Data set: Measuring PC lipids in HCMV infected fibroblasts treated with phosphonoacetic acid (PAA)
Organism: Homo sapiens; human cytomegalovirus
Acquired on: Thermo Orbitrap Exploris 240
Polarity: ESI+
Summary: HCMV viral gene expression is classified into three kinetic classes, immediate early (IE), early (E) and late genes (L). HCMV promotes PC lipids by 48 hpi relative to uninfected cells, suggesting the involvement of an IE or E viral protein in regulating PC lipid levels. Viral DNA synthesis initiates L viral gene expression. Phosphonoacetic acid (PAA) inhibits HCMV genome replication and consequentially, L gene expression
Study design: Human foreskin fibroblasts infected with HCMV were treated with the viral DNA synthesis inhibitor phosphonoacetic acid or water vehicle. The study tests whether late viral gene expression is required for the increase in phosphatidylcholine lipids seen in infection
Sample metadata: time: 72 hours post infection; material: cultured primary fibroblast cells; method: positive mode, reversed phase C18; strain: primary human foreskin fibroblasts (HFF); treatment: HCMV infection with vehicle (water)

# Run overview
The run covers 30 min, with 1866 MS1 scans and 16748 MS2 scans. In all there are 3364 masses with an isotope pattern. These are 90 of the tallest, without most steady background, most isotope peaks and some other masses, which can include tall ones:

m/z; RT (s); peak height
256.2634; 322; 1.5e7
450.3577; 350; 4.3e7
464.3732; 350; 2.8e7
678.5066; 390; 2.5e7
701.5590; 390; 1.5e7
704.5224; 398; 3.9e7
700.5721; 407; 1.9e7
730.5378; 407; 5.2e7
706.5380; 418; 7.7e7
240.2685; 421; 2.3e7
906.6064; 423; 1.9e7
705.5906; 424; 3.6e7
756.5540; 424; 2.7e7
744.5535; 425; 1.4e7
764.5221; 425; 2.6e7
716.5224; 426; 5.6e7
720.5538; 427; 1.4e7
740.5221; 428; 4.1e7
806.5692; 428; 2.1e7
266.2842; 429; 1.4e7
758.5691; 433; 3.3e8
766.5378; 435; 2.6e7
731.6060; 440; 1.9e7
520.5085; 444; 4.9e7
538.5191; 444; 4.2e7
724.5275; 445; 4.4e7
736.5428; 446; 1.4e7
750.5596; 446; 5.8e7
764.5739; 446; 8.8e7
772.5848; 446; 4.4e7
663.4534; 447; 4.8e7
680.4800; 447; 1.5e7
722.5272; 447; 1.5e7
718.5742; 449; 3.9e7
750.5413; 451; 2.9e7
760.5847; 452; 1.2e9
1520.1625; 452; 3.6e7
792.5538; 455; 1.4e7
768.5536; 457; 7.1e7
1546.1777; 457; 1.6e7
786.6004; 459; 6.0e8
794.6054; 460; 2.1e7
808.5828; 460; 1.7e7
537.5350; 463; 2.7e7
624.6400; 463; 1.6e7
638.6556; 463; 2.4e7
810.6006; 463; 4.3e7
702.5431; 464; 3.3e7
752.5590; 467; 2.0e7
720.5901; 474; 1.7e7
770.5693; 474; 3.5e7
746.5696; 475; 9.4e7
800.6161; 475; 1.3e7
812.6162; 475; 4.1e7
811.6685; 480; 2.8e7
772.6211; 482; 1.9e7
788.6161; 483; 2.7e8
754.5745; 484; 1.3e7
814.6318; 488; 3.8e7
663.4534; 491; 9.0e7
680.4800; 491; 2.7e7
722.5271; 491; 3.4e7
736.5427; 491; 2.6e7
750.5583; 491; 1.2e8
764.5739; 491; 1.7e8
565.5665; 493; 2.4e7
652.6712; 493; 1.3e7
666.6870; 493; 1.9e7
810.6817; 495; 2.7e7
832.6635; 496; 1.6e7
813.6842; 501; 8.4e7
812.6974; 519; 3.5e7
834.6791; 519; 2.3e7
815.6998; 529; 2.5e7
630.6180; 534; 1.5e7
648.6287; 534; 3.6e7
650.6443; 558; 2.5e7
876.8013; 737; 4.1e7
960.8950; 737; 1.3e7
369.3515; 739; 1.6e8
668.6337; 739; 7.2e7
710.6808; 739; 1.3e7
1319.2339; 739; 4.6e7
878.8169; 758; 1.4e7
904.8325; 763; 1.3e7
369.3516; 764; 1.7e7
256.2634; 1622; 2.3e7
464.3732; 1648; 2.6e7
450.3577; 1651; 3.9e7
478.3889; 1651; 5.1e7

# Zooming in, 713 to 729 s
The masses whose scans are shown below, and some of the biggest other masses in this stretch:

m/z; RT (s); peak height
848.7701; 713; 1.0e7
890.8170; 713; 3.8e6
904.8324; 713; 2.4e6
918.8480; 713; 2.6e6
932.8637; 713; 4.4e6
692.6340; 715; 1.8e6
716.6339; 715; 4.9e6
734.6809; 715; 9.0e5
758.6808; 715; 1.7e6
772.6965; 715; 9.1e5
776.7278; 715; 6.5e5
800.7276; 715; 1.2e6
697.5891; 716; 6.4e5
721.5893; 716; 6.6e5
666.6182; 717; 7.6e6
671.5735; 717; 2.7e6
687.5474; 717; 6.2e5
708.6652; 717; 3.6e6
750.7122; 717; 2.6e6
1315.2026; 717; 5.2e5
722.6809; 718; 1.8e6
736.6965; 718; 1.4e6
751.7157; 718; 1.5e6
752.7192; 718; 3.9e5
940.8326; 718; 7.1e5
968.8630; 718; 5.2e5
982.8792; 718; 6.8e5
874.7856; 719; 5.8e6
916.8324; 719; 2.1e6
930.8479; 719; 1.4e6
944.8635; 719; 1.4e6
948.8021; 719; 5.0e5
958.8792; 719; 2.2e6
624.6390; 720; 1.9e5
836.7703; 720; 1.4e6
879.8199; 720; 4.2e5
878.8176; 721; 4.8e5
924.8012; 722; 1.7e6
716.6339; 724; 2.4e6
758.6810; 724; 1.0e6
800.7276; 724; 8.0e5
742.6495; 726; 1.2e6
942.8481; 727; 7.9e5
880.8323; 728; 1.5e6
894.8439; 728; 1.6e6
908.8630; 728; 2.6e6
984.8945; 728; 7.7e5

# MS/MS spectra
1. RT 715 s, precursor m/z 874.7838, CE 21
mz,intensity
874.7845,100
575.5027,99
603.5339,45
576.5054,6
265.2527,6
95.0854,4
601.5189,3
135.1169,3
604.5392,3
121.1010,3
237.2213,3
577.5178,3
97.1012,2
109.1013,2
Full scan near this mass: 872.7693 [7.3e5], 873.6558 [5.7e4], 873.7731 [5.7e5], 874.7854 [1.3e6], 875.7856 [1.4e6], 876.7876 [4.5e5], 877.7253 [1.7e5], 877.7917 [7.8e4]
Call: Lipid: TG 52:3 (C55H100O6, [M+NH4]+).

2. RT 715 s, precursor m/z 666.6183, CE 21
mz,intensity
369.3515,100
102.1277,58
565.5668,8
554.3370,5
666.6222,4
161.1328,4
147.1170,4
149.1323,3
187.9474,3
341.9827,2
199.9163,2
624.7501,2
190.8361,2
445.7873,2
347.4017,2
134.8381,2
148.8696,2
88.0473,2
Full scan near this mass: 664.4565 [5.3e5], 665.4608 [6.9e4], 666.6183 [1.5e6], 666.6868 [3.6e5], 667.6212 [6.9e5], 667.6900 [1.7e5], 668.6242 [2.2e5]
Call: The ion is C45H80NO2+. Estimated probability 1.00. Class: Steroids and steroid derivatives.

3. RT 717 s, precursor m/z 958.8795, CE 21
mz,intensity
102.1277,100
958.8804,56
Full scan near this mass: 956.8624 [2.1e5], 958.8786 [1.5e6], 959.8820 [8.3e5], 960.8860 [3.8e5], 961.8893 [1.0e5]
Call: Ion formula probably C61H116NO6+. Estimated probability 0.67.

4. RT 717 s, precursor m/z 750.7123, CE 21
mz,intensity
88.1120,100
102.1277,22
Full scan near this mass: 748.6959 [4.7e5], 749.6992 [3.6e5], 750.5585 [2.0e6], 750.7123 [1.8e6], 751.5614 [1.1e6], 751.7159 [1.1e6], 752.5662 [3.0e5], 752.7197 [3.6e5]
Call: Ion formula probably C51H92NO2+. Estimated probability 0.76. The spectrum may be mixed.

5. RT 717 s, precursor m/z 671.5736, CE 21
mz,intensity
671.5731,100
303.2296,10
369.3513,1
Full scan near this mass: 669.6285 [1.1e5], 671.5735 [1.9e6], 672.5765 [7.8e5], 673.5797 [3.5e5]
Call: Appears at about the same time as scan 2, and together they fit one molecule, C45H76O2, as [M+NH4]+ there and [M+Na]+ here. Tentatively the lipid CE 18:2 (C45H76O2, [M+Na]+). Estimated probability 0.66.

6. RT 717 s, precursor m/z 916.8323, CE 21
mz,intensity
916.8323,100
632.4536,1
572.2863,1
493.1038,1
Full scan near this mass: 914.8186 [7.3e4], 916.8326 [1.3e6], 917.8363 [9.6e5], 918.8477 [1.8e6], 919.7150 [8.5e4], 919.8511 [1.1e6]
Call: Ion formula probably C58H110NO6+. A better scan would help confirm this.

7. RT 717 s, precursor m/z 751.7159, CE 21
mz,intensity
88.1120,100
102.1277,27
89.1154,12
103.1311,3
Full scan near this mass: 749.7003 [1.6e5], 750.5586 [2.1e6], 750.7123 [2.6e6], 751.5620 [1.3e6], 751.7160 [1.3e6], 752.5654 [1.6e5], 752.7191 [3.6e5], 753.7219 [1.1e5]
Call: Ion formula probably C51H92NO2+. What was isolated is the M+1 isotope of that ion. Estimated probability 0.74. The spectrum may be mixed.

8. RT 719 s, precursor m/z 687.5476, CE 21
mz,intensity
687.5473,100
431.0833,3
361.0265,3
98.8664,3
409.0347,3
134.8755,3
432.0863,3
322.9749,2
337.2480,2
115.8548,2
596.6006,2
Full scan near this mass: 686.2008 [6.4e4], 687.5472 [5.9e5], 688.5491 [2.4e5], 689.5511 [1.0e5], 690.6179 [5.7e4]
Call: Comes out with scan 5, and the two masses fit one molecule, C45H76O2, as [M+Na]+ there and [M+K]+ here. So this ion is probably C45H76KO2+.

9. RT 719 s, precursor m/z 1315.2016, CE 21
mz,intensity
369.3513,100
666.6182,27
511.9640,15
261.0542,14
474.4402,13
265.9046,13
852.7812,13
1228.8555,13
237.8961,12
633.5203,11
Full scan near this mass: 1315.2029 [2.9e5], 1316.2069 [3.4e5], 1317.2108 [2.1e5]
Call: Comes out with scan 5, and the two masses fit one molecule, C45H76O2, as [M+Na]+ there and [2M+NH4]+ here. Likely the lipid CE 18:2 (C45H76O2, [2M+NH4]+). Another ion of the same compound would help confirm this. Estimated probability 0.86.

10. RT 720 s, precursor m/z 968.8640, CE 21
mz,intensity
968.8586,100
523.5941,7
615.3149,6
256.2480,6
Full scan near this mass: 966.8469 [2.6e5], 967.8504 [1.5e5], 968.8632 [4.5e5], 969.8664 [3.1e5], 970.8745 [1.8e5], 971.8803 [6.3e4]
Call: Ion formula probably C62H114NO6+. A better scan would help confirm this.

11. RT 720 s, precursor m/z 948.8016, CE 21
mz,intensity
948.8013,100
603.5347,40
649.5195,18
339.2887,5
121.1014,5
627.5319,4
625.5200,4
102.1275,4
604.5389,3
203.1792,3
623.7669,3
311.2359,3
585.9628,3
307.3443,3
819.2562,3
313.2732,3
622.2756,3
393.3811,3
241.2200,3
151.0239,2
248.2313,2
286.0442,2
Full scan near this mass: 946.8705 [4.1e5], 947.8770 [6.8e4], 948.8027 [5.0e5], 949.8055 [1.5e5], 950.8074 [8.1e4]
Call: Level 3: TG 58:8 | C61H102O6 | [M+NH4]+.

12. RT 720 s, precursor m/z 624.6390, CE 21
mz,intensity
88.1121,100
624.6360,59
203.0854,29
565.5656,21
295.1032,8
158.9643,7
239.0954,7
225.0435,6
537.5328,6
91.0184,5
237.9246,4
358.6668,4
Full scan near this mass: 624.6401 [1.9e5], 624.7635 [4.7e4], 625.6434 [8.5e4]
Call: Mass differences fit C3H9N to 565.5656. Ranked ion formulas (unconfirmed): C39H82N3O2+, score 0.13.

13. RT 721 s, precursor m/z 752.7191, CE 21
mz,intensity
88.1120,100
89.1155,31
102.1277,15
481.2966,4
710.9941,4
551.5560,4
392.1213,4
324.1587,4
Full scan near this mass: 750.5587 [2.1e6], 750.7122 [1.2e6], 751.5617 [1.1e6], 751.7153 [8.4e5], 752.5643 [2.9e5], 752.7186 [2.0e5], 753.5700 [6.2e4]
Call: Ion formula probably C51H92NO2+. What was isolated is the M+2 isotope of that ion. Estimated probability 0.57. The spectrum may be mixed.

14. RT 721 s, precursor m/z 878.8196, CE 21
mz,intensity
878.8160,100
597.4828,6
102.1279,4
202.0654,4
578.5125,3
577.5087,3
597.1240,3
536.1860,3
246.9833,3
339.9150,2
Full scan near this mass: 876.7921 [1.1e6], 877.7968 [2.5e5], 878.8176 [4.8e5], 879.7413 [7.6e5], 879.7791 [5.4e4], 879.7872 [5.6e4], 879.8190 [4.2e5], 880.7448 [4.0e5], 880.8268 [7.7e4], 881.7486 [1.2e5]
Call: Ion formula probably C55H108NO6+. A better scan would help confirm this.

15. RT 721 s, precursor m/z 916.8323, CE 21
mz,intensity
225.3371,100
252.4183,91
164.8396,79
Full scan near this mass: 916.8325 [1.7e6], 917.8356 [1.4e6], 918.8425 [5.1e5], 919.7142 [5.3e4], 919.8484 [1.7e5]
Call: Ion formula probably C58H110NO6+. A better scan would help confirm this. Much of the strong signal is not assigned to this ion.

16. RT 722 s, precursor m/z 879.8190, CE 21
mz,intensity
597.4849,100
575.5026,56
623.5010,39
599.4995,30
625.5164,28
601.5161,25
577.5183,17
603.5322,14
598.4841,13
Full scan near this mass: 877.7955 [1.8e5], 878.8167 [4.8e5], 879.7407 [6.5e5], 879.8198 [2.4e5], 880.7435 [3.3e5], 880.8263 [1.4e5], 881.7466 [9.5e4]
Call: Ion formula probably C55H108NO6+. What was isolated is the M+1 isotope of that ion. The spectrum may be mixed.

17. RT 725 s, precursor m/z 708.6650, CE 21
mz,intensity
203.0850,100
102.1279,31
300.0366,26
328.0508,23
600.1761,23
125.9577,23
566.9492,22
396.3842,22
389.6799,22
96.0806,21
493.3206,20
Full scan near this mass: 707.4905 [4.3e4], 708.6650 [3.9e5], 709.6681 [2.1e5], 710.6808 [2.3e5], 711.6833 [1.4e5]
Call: Ion formula probably C48H86NO2+.

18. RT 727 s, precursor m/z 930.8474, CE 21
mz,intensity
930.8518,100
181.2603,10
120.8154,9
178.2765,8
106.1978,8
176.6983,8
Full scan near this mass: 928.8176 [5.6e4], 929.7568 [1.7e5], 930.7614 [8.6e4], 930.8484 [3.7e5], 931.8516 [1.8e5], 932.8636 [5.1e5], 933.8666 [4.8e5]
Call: The ion is C57H113NNaO6+. Another ion of the same compound would help confirm this.

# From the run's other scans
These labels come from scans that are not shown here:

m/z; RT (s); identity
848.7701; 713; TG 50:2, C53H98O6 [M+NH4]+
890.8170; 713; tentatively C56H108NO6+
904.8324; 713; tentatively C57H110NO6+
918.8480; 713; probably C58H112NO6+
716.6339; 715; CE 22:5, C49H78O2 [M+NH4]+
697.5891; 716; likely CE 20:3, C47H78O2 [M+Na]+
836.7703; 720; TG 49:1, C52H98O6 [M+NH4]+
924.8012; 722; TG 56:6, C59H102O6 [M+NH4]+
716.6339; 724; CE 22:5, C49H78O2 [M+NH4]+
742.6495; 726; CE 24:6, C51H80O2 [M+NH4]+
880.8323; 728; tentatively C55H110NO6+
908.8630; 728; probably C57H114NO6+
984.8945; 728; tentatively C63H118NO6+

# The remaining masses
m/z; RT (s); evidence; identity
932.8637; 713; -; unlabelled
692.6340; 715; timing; probably [M+NH4]+ of the molecule that gives 697.5891 (likely CE 20:3)
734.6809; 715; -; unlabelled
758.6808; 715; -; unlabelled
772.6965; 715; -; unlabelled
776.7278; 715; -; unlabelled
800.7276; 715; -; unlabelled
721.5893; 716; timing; probably [M+Na]+ of the molecule that gives 716.6339 (CE 22:5)
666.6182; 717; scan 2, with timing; probably [M+NH4]+ of the molecule that gives 1315.2026 (likely CE 18:2)
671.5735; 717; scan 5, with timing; probably [M+Na]+ of the molecule that gives 1315.2026 (likely CE 18:2)
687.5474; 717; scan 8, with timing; probably [M+K]+ of the molecule that gives 1315.2026 (likely CE 18:2)
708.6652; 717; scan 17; tentatively C48H86NO2+
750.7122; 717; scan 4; tentatively C51H92NO2+ (the spectrum may be mixed)
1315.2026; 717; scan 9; likely CE 18:2, C45H76O2 [2M+NH4]+
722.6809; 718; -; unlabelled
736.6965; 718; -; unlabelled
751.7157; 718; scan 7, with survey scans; probably an isotope peak of 750.7122
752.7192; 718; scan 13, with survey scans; probably an isotope peak of 750.7122
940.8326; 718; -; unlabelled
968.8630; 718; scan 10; tentatively C62H114NO6+
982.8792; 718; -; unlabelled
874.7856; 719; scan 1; TG 52:3, C55H100O6 [M+NH4]+
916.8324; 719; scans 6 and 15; tentatively C58H110NO6+
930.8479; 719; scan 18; probably C57H113NNaO6+
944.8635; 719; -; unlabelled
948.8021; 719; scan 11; TG 58:8, C61H102O6 [M+NH4]+
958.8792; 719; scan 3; tentatively C61H116NO6+
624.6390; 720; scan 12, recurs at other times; unlabelled (perhaps background, or a peak's tail)
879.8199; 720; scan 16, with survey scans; probably an isotope peak of 878.8176
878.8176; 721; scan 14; tentatively C55H108NO6+
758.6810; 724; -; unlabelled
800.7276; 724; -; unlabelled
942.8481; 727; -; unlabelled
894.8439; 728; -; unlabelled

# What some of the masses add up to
- At 715 s, 2 masses probably come from one molecule, CE 22:5 (C49H78O2): 716.6339 [M+NH4]+ and 721.5893 [M+Na]+.
- At 716 s, 2 masses probably come from one molecule, likely CE 20:3 (C47H78O2): 697.5891 [M+Na]+ and 692.6340 [M+NH4]+.
- At 717 s, 4 masses probably come from one molecule, likely CE 18:2 (C45H76O2): 1315.2026 [2M+NH4]+, 671.5735 [M+Na]+, 666.6182 [M+NH4]+ and 687.5474 [M+K]+.